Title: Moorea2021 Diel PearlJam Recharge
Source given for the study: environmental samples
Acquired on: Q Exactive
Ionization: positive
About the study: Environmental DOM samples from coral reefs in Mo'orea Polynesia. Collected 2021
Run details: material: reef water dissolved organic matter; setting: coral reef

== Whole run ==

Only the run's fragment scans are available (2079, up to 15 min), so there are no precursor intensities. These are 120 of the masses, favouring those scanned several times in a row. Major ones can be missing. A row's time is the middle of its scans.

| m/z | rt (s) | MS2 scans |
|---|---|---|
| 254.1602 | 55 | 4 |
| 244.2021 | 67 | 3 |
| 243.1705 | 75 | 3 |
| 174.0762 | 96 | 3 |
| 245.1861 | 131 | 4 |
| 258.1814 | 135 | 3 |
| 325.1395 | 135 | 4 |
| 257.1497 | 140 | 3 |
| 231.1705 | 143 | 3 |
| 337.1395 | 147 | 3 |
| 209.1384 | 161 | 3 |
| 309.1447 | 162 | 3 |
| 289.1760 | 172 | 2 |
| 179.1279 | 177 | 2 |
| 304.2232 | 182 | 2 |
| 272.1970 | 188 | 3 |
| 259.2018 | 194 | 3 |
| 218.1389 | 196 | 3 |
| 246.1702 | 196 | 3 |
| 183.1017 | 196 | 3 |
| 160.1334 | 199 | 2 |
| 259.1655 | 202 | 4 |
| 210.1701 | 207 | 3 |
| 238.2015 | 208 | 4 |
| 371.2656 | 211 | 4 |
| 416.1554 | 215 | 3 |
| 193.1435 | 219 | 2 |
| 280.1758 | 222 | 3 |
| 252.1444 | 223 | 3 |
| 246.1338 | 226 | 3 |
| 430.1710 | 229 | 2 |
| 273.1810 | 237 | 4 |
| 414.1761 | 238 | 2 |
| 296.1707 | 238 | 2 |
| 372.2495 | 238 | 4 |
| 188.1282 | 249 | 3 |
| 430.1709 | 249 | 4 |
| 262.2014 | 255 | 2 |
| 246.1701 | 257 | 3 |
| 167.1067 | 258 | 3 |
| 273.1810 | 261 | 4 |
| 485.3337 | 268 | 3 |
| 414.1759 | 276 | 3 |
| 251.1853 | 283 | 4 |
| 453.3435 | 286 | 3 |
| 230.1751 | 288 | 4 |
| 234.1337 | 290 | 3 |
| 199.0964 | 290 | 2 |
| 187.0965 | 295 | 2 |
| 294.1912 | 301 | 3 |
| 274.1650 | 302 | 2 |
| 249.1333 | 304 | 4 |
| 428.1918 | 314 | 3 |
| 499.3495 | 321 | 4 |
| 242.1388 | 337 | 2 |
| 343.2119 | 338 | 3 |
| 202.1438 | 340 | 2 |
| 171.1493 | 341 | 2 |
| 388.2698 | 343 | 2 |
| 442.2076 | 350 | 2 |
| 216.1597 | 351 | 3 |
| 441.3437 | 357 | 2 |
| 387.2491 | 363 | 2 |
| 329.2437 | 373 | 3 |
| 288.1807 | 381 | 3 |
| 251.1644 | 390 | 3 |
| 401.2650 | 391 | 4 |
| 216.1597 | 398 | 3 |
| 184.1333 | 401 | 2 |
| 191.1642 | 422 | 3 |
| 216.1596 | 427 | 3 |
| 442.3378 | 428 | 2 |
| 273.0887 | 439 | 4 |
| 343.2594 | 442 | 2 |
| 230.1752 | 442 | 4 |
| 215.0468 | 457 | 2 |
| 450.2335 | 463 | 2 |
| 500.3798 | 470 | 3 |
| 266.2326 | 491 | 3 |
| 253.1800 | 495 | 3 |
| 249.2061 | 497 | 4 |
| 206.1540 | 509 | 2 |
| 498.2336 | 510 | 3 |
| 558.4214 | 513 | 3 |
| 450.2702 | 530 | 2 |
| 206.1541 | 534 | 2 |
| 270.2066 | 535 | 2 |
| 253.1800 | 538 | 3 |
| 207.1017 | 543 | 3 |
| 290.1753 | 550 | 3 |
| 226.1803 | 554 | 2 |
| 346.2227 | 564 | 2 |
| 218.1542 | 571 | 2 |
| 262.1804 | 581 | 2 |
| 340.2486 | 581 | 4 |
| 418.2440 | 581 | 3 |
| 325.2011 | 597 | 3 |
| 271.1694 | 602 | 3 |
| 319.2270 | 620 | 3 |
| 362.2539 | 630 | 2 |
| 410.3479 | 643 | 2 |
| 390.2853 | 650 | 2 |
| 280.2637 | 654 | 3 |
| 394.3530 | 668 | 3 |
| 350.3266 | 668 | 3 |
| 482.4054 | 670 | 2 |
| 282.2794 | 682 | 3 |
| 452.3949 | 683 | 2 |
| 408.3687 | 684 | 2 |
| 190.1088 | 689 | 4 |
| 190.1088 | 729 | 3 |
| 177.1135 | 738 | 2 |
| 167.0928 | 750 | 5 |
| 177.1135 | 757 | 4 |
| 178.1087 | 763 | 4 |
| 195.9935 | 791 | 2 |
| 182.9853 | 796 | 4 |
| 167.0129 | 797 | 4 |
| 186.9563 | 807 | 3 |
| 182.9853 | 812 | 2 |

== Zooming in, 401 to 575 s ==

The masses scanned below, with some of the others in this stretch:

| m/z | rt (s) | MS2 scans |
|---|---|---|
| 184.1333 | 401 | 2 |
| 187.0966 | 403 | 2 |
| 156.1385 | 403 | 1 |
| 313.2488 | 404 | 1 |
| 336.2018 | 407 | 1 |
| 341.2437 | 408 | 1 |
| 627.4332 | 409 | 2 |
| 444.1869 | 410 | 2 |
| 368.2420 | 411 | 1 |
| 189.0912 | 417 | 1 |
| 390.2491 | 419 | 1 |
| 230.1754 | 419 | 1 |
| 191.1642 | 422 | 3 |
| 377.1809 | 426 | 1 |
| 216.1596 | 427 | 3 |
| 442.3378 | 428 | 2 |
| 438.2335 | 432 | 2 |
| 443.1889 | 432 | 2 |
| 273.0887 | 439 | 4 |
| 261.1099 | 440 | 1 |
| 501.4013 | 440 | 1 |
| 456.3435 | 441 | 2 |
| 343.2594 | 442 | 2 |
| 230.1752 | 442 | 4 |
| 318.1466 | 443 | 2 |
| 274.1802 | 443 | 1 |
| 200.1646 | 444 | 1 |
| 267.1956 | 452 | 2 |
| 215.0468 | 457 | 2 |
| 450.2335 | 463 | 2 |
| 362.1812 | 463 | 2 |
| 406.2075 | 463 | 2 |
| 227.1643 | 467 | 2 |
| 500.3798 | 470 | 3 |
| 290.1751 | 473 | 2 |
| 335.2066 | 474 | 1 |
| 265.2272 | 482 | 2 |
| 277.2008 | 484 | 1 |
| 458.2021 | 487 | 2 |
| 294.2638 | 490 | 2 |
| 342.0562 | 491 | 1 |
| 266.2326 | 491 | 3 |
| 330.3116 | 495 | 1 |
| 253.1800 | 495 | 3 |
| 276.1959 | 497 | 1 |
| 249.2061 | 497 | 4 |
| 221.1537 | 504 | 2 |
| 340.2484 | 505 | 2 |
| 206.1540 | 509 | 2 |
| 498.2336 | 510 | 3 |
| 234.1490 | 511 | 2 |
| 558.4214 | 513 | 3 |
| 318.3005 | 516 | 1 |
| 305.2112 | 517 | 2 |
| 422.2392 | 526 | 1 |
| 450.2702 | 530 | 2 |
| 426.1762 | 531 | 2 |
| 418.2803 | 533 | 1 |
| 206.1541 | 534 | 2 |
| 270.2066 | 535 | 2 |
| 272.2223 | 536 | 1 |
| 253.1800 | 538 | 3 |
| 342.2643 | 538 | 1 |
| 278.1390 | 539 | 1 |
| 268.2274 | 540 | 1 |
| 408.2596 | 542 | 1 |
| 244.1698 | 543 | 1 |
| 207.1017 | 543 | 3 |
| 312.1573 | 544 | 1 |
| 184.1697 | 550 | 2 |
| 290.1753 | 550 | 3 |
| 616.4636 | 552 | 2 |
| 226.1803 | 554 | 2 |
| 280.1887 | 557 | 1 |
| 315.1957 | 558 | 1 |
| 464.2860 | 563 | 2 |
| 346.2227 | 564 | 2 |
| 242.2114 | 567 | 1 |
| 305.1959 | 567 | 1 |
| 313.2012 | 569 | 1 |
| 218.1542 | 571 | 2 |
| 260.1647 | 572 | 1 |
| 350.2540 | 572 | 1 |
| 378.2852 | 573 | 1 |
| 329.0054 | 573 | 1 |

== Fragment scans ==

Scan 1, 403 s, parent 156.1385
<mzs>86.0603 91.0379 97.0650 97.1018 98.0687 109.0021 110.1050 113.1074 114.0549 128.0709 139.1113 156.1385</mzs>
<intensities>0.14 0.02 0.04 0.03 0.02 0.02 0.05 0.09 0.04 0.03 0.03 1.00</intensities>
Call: Ion C9H18NO+, likely [M+H]+ of C9H17NO; structure open.

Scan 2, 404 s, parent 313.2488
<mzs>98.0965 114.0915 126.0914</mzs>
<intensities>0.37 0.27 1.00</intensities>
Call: Best ion formula, uncertain: C17H33N2O3+. (p = 0.65).
Fragment ions:
98.0965 C6H12N+
114.0915 C6H12NO+
126.0914 C7H12NO+

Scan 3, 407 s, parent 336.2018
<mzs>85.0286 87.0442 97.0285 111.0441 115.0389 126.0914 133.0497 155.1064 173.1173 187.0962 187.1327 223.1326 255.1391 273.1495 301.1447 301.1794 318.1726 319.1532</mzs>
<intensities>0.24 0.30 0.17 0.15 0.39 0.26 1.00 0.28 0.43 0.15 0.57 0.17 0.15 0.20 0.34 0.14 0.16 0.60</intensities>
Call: Composition C15H30NO7+; not identified further. (p = 0.91).
Fragment ions:
85.0286 C4H5O2+
87.0442 C4H7O2+
97.0285 C5H5O2+
111.0441 C6H7O2+
115.0389 C5H7O3+
133.0497 C5H9O4+
155.1064 C9H15O2+
173.1173 C9H17O3+
187.0962 C9H15O4+
187.1327 C10H19O3+
223.1326 C13H19O3+

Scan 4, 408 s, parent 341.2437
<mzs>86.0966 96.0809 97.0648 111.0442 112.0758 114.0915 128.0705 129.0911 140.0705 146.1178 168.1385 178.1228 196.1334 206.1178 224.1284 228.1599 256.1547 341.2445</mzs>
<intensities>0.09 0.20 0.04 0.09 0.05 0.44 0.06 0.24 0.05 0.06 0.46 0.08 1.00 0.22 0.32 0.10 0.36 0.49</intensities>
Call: Ion C18H33N2O4+, likely [M+H]+ of C18H32N2O4; structure open. (p = 0.71).
Fragment ions:
86.0966 C5H12N+
96.0809 C6H10N+
111.0442 C6H7O2+
112.0758 C6H10NO+
114.0915 C6H12NO+
128.0705 C6H10NO2+
129.0911 C7H13O2+
140.0705 C7H10NO2+
146.1178 C7H16NO2+
168.1385 C10H18NO+
178.1228 C11H16NO+
196.1334 C11H18NO2+
224.1284 C12H18NO3+
228.1599 C12H22NO3+
256.1547 C13H22NO4+ (C5H11N lost)
341.2445 precursor

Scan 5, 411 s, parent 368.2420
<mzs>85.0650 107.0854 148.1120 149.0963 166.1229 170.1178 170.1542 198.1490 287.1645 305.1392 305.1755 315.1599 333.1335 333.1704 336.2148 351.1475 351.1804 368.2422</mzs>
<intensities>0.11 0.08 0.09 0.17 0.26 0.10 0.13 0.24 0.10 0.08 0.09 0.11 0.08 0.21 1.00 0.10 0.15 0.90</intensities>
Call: Mass differences fit CH4O to 336.2148. Small ions: 170.1542 C10H20NO+, 170.1178 C9H16NO2+, 166.1229 C10H16NO+, 149.0963 C10H13O+, 148.1120 C10H14N+, 107.0854 C8H11+, 85.0650 C5H9O+.

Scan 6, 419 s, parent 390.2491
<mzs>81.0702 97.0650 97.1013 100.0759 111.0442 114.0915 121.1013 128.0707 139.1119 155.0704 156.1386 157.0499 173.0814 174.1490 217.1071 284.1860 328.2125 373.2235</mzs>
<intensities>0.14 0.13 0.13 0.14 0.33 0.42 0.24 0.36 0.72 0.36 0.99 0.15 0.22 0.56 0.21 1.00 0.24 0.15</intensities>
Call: Composition C19H36NO7+; not identified further. (p = 0.99).
Fragment ions:
81.0702 C6H9+
97.0650 C6H9O+
97.1013 C7H13+
100.0759 C5H10NO+
111.0442 C6H7O2+
114.0915 C6H12NO+
121.1013 C9H13+
128.0707 C6H10NO2+
139.1119 C9H15O+
155.0704 C8H11O3+
156.1386 C9H18NO+
157.0499 C7H9O4+
173.0814 C8H13O4+
174.1490 C9H20NO2+
217.1071 C10H17O5+
284.1860 C15H26NO4+
328.2125 C17H30NO5+ (C2H6O2 lost)
373.2235 C19H33O7+ (NH3 lost)

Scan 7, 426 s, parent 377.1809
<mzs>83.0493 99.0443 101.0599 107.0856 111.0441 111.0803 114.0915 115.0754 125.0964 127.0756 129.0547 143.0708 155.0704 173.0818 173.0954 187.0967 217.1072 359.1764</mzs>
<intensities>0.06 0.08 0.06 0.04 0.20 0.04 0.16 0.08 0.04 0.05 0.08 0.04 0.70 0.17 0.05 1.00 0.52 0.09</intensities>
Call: Ion C17H29O9+, likely [M+H]+ of C17H28O9; structure open. (p = 0.96).
Fragment ions:
83.0493 C5H7O+
99.0443 C5H7O2+
101.0599 C5H9O2+
107.0856 C8H11+
111.0441 C6H7O2+
111.0803 C7H11O+
115.0754 C6H11O2+
125.0964 C8H13O+
127.0756 C7H11O2+
129.0547 C6H9O3+
155.0704 C8H11O3+
173.0818 C8H13O4+
173.0954 C12H13O+
187.0967 C9H15O4+
217.1072 C10H17O5+

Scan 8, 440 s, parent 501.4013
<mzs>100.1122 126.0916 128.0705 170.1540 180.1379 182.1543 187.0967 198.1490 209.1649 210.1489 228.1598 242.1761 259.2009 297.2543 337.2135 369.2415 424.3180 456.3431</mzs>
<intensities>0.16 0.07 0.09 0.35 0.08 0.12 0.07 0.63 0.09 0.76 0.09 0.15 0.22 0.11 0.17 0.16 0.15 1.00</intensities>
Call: Best ion formula, uncertain: C26H53N4O5+. (p = 0.52).
Fragment ions:
100.1122 C6H14N+
126.0916 C7H12NO+
128.0705 C6H10NO2+
170.1540 C10H20NO+
180.1379 C11H18NO+
182.1543 C11H20NO+
187.0967 C9H15O4+
198.1490 C11H20NO2+
209.1649 C12H21N2O+
210.1489 C12H20NO2+
228.1598 C12H22NO3+
242.1761 C13H24NO3+
297.2543 C17H33N2O2+
424.3180 C23H42N3O4+
456.3431 C24H46N3O5+ (C2H7N lost)

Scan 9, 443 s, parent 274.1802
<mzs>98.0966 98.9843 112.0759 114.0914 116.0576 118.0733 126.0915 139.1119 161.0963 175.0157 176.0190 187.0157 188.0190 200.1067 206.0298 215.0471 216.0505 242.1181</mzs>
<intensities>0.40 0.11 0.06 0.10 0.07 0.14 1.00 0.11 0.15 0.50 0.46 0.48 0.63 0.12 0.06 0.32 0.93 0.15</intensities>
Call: Small ions: 139.1119 C9H15O+, 126.0915 C7H12NO+, 114.0914 C6H12NO+, 112.0759 C6H10NO+, 98.0966 C6H12N+.

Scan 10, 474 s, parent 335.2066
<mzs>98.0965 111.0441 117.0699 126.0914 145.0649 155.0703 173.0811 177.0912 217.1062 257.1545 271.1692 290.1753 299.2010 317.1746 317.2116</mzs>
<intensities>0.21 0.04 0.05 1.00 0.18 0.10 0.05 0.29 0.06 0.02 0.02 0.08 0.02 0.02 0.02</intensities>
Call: Ion C16H31O7+, likely [M+H]+ of C16H30O7; structure open. Much of the strong signal is not assigned to this ion.

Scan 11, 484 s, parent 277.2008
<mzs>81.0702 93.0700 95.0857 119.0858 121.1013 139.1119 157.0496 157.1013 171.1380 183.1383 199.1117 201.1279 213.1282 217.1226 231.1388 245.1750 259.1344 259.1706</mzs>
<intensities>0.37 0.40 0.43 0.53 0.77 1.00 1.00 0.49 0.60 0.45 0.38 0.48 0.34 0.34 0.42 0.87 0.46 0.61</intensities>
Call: Best ion formula, uncertain: C14H29O5+. (p = 0.59).
Fragment ions:
81.0702 C6H9+
93.0700 C7H9+
95.0857 C7H11+
119.0858 C9H11+
121.1013 C9H13+
139.1119 C9H15O+
171.1380 C10H19O2+
183.1383 C11H19O2+
245.1750 C13H25O4+ (CH4O lost)

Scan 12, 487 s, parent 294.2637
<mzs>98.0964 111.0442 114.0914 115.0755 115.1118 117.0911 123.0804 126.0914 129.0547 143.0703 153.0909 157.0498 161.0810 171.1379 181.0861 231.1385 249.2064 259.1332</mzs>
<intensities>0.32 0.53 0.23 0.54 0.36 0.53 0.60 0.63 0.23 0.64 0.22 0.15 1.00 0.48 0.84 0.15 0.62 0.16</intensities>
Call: Best ion formula, uncertain: C15H36NO4+. A better scan would help confirm this.

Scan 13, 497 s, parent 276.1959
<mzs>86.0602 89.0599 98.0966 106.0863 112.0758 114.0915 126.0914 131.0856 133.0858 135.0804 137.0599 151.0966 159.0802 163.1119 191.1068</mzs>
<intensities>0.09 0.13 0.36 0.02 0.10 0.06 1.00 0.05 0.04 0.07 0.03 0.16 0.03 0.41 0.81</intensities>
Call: Best ion formula, uncertain: C17H26NO2+. (p = 0.81).
Fragment ions:
86.0602 C4H8NO+
98.0966 C6H12N+
112.0758 C6H10NO+
114.0915 C6H12NO+
126.0914 C7H12NO+
131.0856 C10H11+
135.0804 C9H11O+
163.1119 C11H15O+
191.1068 C12H15O2+ (C5H11N lost)

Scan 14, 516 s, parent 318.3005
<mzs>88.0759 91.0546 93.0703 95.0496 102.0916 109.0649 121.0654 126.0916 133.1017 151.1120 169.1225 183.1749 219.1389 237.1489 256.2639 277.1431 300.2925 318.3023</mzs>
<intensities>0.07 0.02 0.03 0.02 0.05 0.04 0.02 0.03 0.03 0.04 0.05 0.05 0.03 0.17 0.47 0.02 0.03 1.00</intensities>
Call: Composition C18H40NO3+; not identified further. (p = 0.98).
Fragment ions:
91.0546 C7H7+
93.0703 C7H9+
95.0496 C6H7O+
109.0649 C7H9O+
133.1017 C10H13+
151.1120 C10H15O+
169.1225 C10H17O2+
256.2639 C16H34NO+ (C2H6O2 lost)
318.3023 precursor

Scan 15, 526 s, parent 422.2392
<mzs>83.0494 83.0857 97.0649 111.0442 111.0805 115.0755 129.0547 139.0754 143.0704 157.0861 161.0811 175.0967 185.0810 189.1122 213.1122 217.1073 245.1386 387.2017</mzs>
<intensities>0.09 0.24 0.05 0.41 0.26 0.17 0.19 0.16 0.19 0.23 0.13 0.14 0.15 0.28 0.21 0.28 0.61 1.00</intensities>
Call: Ion C19H36NO9+, likely [M+NH4]+ of C19H32O9; structure open. (p = 1.00).
Fragment ions:
83.0494 C5H7O+
83.0857 C6H11+
97.0649 C6H9O+
111.0442 C6H7O2+
111.0805 C7H11O+
115.0755 C6H11O2+
129.0547 C6H9O3+
139.0754 C8H11O2+
143.0704 C7H11O3+
157.0861 C8H13O3+
161.0811 C7H13O4+
175.0967 C8H15O4+
185.0810 C9H13O4+
189.1122 C9H17O4+
213.1122 C11H17O4+
217.1073 C10H17O5+
245.1386 C12H21O5+
387.2017 C19H31O8+ (H2O + NH3 lost)

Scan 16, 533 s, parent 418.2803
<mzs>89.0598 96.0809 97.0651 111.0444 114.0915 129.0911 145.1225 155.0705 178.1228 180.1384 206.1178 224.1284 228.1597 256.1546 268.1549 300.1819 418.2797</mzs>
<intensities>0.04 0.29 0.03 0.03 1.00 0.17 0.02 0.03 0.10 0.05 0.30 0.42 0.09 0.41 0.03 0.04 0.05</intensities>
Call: Ion C21H40NO7+, likely [M+H]+ of C21H39NO7; structure open. (p = 0.97).
Fragment ions:
96.0809 C6H10N+
114.0915 C6H12NO+
129.0911 C7H13O2+
178.1228 C11H16NO+
180.1384 C11H18NO+
206.1178 C12H16NO2+
224.1284 C12H18NO3+
228.1597 C12H22NO3+
256.1546 C13H22NO4+
300.1819 C15H26NO5+
418.2797 precursor

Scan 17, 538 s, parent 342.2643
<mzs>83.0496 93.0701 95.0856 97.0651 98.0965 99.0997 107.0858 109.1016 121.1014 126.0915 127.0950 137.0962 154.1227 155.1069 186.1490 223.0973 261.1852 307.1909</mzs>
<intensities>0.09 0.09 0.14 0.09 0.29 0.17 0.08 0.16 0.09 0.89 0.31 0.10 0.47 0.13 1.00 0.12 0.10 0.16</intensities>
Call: Best ion formula, uncertain: C19H36NO4+. (p = 0.65).
Fragment ions:
83.0496 C5H7O+
93.0701 C7H9+
95.0856 C7H11+
97.0651 C6H9O+
98.0965 C6H12N+
107.0858 C8H11+
109.1016 C8H13+
121.1014 C9H13+
126.0915 C7H12NO+
137.0962 C9H13O+
154.1227 C9H16NO+
155.1069 C9H15O2+
186.1490 C10H20NO2+
261.1852 C17H25O2+

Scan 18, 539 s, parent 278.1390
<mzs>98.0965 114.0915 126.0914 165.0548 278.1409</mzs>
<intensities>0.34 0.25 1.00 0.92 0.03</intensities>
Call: Ion C15H20NO4+, likely [M+H]+ of C15H19NO4; structure open. (p = 0.80).
Fragment ions:
98.0965 C6H12N+
114.0915 C6H12NO+
126.0914 C7H12NO+
165.0548 C9H9O3+
278.1409 precursor

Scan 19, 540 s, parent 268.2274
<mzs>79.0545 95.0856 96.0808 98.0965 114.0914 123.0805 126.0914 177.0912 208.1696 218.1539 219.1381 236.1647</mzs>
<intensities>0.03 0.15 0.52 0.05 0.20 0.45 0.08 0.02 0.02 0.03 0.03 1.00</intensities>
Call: Composition C16H30NO2+; not identified further. (p = 0.99).
Fragment ions:
95.0856 C7H11+
96.0808 C6H10N+
98.0965 C6H12N+
114.0914 C6H12NO+
123.0805 C8H11O+
126.0914 C7H12NO+

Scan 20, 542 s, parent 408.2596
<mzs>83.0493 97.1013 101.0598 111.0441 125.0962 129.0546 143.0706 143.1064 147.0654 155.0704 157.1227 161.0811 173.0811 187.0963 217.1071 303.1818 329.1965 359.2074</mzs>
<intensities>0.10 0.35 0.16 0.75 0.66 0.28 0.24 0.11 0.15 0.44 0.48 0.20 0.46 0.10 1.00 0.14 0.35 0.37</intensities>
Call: Ion C19H38NO8+, likely [M+NH4]+ of C19H34O8; structure open. (p = 0.99).
Fragment ions:
83.0493 C5H7O+
97.1013 C7H13+
101.0598 C5H9O2+
111.0441 C6H7O2+
125.0962 C8H13O+
129.0546 C6H9O3+
143.0706 C7H11O3+
143.1064 C8H15O2+
147.0654 C6H11O4+
155.0704 C8H11O3+
157.1227 C9H17O2+
161.0811 C7H13O4+
173.0811 C8H13O4+
187.0963 C9H15O4+
217.1071 C10H17O5+
329.1965 C17H29O6+
359.2074 C18H31O7+

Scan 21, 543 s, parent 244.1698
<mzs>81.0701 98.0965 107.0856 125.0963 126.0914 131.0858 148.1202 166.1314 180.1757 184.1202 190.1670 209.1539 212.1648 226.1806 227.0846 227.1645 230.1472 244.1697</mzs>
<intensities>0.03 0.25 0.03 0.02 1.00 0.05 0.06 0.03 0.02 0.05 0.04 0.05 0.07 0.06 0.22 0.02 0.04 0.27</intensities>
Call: Best ion formula, uncertain: C16H22NO+. Another ion of the same compound would help confirm this. (p = 0.83).
Fragment ions:
98.0965 C6H12N+
126.0914 C7H12NO+
131.0858 C10H11+
244.1697 precursor

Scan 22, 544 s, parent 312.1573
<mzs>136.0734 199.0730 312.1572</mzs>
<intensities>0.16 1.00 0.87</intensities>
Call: Composition C17H23NNaO3+; not identified further. (p = 0.97).
Fragment ions:
136.0734 C6H11NNaO+
199.0730 C11H12NaO2+
312.1572 precursor

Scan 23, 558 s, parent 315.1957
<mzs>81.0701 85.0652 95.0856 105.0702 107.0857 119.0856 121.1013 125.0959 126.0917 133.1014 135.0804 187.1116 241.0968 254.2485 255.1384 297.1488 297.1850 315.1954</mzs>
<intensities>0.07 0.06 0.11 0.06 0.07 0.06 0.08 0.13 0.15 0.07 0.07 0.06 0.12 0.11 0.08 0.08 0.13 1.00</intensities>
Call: Composition C20H27O3+; not identified further. (p = 1.00).
Fragment ions:
81.0701 C6H9+
85.0652 C5H9O+
95.0856 C7H11+
105.0702 C8H9+
107.0857 C8H11+
119.0856 C9H11+
121.1013 C9H13+
125.0959 C8H13O+
133.1014 C10H13+
135.0804 C9H11O+
187.1116 C13H15O+
255.1384 C17H19O2+ (C3H8O lost)
297.1850 C20H25O2+ (H2O lost)
315.1954 precursor

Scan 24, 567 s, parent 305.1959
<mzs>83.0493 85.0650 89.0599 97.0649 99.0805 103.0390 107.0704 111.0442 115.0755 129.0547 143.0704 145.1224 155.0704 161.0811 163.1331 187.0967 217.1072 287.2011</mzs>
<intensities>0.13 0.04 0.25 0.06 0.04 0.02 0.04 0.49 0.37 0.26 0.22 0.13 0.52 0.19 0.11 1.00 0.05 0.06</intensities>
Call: Ion C15H29O6+, likely [M+H]+ of C15H28O6; structure open. (p = 1.00).
Fragment ions:
83.0493 C5H7O+
89.0599 C4H9O2+
97.0649 C6H9O+
107.0704 C4H11O3+
111.0442 C6H7O2+
115.0755 C6H11O2+
129.0547 C6H9O3+
143.0704 C7H11O3+
145.1224 C8H17O2+
155.0704 C8H11O3+
161.0811 C7H13O4+
163.1331 C8H19O3+
187.0967 C9H15O4+
217.1072 C10H17O5+ (C5H12O lost)

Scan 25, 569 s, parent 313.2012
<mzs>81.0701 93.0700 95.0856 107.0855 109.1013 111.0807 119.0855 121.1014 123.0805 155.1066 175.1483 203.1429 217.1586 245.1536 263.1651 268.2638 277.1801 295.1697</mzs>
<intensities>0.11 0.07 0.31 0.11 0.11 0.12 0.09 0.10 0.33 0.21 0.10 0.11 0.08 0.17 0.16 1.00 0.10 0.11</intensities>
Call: Best ion formula, uncertain: C17H29O5+. (p = 0.57).
Fragment ions:
81.0701 C6H9+
93.0700 C7H9+
95.0856 C7H11+
107.0855 C8H11+
109.1013 C8H13+
111.0807 C7H11O+
119.0855 C9H11+
121.1014 C9H13+
123.0805 C8H11O+
155.1066 C9H15O2+
175.1483 C13H19+
203.1429 C14H19O+
217.1586 C15H21O+
245.1536 C16H21O2+
263.1651 C16H23O3+
277.1801 C17H25O3+ (2 H2O lost)

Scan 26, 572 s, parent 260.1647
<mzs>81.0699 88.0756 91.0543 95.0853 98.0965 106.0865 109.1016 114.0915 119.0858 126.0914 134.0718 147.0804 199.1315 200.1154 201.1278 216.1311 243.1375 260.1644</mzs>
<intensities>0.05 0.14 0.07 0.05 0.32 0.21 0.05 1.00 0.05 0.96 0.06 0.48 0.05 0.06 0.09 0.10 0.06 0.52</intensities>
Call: Composition C16H22NO2+; not identified further. (p = 0.99).
Fragment ions:
81.0699 C6H9+
88.0756 C4H10NO+
91.0543 C7H7+
95.0853 C7H11+
98.0965 C6H12N+
106.0865 C4H12NO2+
109.1016 C8H13+
114.0915 C6H12NO+
119.0858 C9H11+
126.0914 C7H12NO+
147.0804 C10H11O+
201.1278 C14H17O+ (C2H5NO lost)
243.1375 C16H19O2+ (NH3 lost)
260.1644 precursor

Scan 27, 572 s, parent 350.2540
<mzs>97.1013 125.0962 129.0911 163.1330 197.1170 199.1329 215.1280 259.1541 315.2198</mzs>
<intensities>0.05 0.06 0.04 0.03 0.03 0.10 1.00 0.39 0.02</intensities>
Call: Composition C17H36NO6+; not identified further. Much of the strong signal is not assigned to this ion.

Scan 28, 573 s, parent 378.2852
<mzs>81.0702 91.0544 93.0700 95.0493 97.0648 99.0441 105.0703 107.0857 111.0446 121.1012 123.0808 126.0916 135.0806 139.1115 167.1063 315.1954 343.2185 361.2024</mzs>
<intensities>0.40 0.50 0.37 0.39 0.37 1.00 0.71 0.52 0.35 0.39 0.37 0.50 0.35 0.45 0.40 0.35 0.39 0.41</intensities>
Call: Best ion formula, uncertain: C19H40NO6+. Another ion of the same compound would help confirm this. (p = 0.75).
Fragment ions:
81.0702 C6H9+
91.0544 C7H7+
93.0700 C7H9+
95.0493 C6H7O+
97.0648 C6H9O+
99.0441 C5H7O2+
105.0703 C8H9+
107.0857 C8H11+
111.0446 C6H7O2+
121.1012 C9H13+
123.0808 C8H11O+
126.0916 C7H12NO+
135.0806 C9H11O+
139.1115 C9H15O+
167.1063 C10H15O2+

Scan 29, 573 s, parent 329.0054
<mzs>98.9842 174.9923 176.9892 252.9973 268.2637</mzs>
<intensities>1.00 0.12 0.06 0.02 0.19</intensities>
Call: Best ion formula, uncertain: C9H19Cl3O4P+. What was isolated is the M+2 isotope of that ion. (p = 0.58)

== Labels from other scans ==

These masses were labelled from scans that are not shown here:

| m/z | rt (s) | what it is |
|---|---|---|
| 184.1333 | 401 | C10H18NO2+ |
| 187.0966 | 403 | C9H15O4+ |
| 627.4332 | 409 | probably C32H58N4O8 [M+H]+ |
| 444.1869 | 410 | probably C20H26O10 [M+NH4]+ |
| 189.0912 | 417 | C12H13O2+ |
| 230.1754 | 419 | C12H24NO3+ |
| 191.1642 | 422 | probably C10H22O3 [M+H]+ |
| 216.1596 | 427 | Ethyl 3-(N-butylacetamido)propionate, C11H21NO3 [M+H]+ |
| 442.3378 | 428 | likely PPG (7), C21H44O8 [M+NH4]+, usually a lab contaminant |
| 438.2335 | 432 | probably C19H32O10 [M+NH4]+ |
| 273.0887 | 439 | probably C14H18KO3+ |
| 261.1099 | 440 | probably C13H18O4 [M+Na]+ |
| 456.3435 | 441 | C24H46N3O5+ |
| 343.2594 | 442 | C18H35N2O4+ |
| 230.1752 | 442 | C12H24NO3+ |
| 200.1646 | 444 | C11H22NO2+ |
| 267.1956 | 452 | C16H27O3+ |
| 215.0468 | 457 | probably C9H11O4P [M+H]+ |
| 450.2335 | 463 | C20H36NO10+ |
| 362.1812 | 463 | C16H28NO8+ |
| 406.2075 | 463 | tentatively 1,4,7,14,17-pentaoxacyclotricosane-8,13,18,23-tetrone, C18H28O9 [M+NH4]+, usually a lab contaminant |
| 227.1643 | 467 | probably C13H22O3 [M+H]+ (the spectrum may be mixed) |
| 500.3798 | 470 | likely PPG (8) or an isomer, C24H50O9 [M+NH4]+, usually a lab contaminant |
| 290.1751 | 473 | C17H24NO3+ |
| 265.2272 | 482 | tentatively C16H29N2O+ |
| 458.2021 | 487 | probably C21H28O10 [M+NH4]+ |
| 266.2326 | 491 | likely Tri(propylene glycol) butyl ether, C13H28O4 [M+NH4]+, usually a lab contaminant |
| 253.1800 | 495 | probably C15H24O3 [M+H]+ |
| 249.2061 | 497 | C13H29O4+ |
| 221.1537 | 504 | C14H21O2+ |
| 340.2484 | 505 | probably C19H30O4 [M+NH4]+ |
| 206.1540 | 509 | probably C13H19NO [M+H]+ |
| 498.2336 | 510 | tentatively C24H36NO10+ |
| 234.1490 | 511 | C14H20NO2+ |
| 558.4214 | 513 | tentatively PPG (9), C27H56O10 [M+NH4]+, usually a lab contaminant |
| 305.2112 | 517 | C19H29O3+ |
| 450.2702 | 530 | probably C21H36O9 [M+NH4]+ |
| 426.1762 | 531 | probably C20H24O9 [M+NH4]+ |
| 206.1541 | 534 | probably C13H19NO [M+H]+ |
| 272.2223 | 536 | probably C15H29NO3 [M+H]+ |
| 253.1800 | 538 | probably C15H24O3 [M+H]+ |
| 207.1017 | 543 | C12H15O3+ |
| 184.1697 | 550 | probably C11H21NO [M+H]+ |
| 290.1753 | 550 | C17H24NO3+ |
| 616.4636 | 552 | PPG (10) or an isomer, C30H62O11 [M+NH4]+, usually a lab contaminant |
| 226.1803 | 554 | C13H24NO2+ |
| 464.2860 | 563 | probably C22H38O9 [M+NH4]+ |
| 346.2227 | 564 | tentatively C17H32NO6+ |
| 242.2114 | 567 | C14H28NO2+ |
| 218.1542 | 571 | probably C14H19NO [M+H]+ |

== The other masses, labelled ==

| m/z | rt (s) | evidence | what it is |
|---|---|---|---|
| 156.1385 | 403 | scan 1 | probably C9H17NO [M+H]+ |
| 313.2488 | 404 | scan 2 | tentatively C17H33N2O3+ |
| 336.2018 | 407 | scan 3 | C15H30NO7+ |
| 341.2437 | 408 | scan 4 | probably C18H32N2O4 [M+H]+ |
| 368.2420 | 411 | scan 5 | unknown |
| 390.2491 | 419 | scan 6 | C19H36NO7+ |
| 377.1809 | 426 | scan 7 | probably C17H28O9 [M+H]+ |
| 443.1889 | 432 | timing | probably [M+Na]+ of the molecule that gives 438.2335 (C19H32O10) |
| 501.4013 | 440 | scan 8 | tentatively C26H53N4O5+ |
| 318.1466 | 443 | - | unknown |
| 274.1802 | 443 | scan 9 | unknown |
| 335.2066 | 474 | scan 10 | probably C16H30O7 [M+H]+ (the spectrum may be mixed) |
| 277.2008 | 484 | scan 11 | tentatively C14H29O5+ |
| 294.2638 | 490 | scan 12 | tentatively C15H36NO4+ |
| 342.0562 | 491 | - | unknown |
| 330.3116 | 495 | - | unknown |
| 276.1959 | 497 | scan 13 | tentatively C17H26NO2+ |
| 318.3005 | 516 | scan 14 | C18H40NO3+ |
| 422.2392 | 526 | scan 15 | probably C19H32O9 [M+NH4]+ |
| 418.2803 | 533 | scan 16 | probably C21H39NO7 [M+H]+ |
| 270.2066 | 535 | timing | probably [M+NH4]+ of the molecule that gives 253.1800 (C15H24O3) |
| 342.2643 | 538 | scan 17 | tentatively C19H36NO4+ |
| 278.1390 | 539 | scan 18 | probably C15H19NO4 [M+H]+ |
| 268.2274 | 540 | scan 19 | C16H30NO2+ |
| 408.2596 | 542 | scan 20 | probably C19H34O8 [M+NH4]+ |
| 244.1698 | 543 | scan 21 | tentatively C16H22NO+ |
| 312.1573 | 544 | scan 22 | C17H23NNaO3+ |
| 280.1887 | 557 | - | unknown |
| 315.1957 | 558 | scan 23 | C20H27O3+ |
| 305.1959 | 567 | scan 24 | probably C15H28O6 [M+H]+ |
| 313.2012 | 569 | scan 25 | tentatively C17H29O5+ |
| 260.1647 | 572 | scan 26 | C16H22NO2+ |
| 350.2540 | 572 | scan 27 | probably C17H36NO6+ (the spectrum may be mixed) |
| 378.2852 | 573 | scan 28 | tentatively C19H40NO6+ |
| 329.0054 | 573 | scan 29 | perhaps an isotope peak of C9H19Cl3O4P+ |

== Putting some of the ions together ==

- At 432 s, 2 masses probably come from one molecule, C19H32O10: 438.2335 [M+NH4]+ and 443.1889 [M+Na]+.
- At 538 s, 2 masses probably come from one molecule, C15H24O3: 253.1800 [M+H]+ and 270.2066 [M+NH4]+.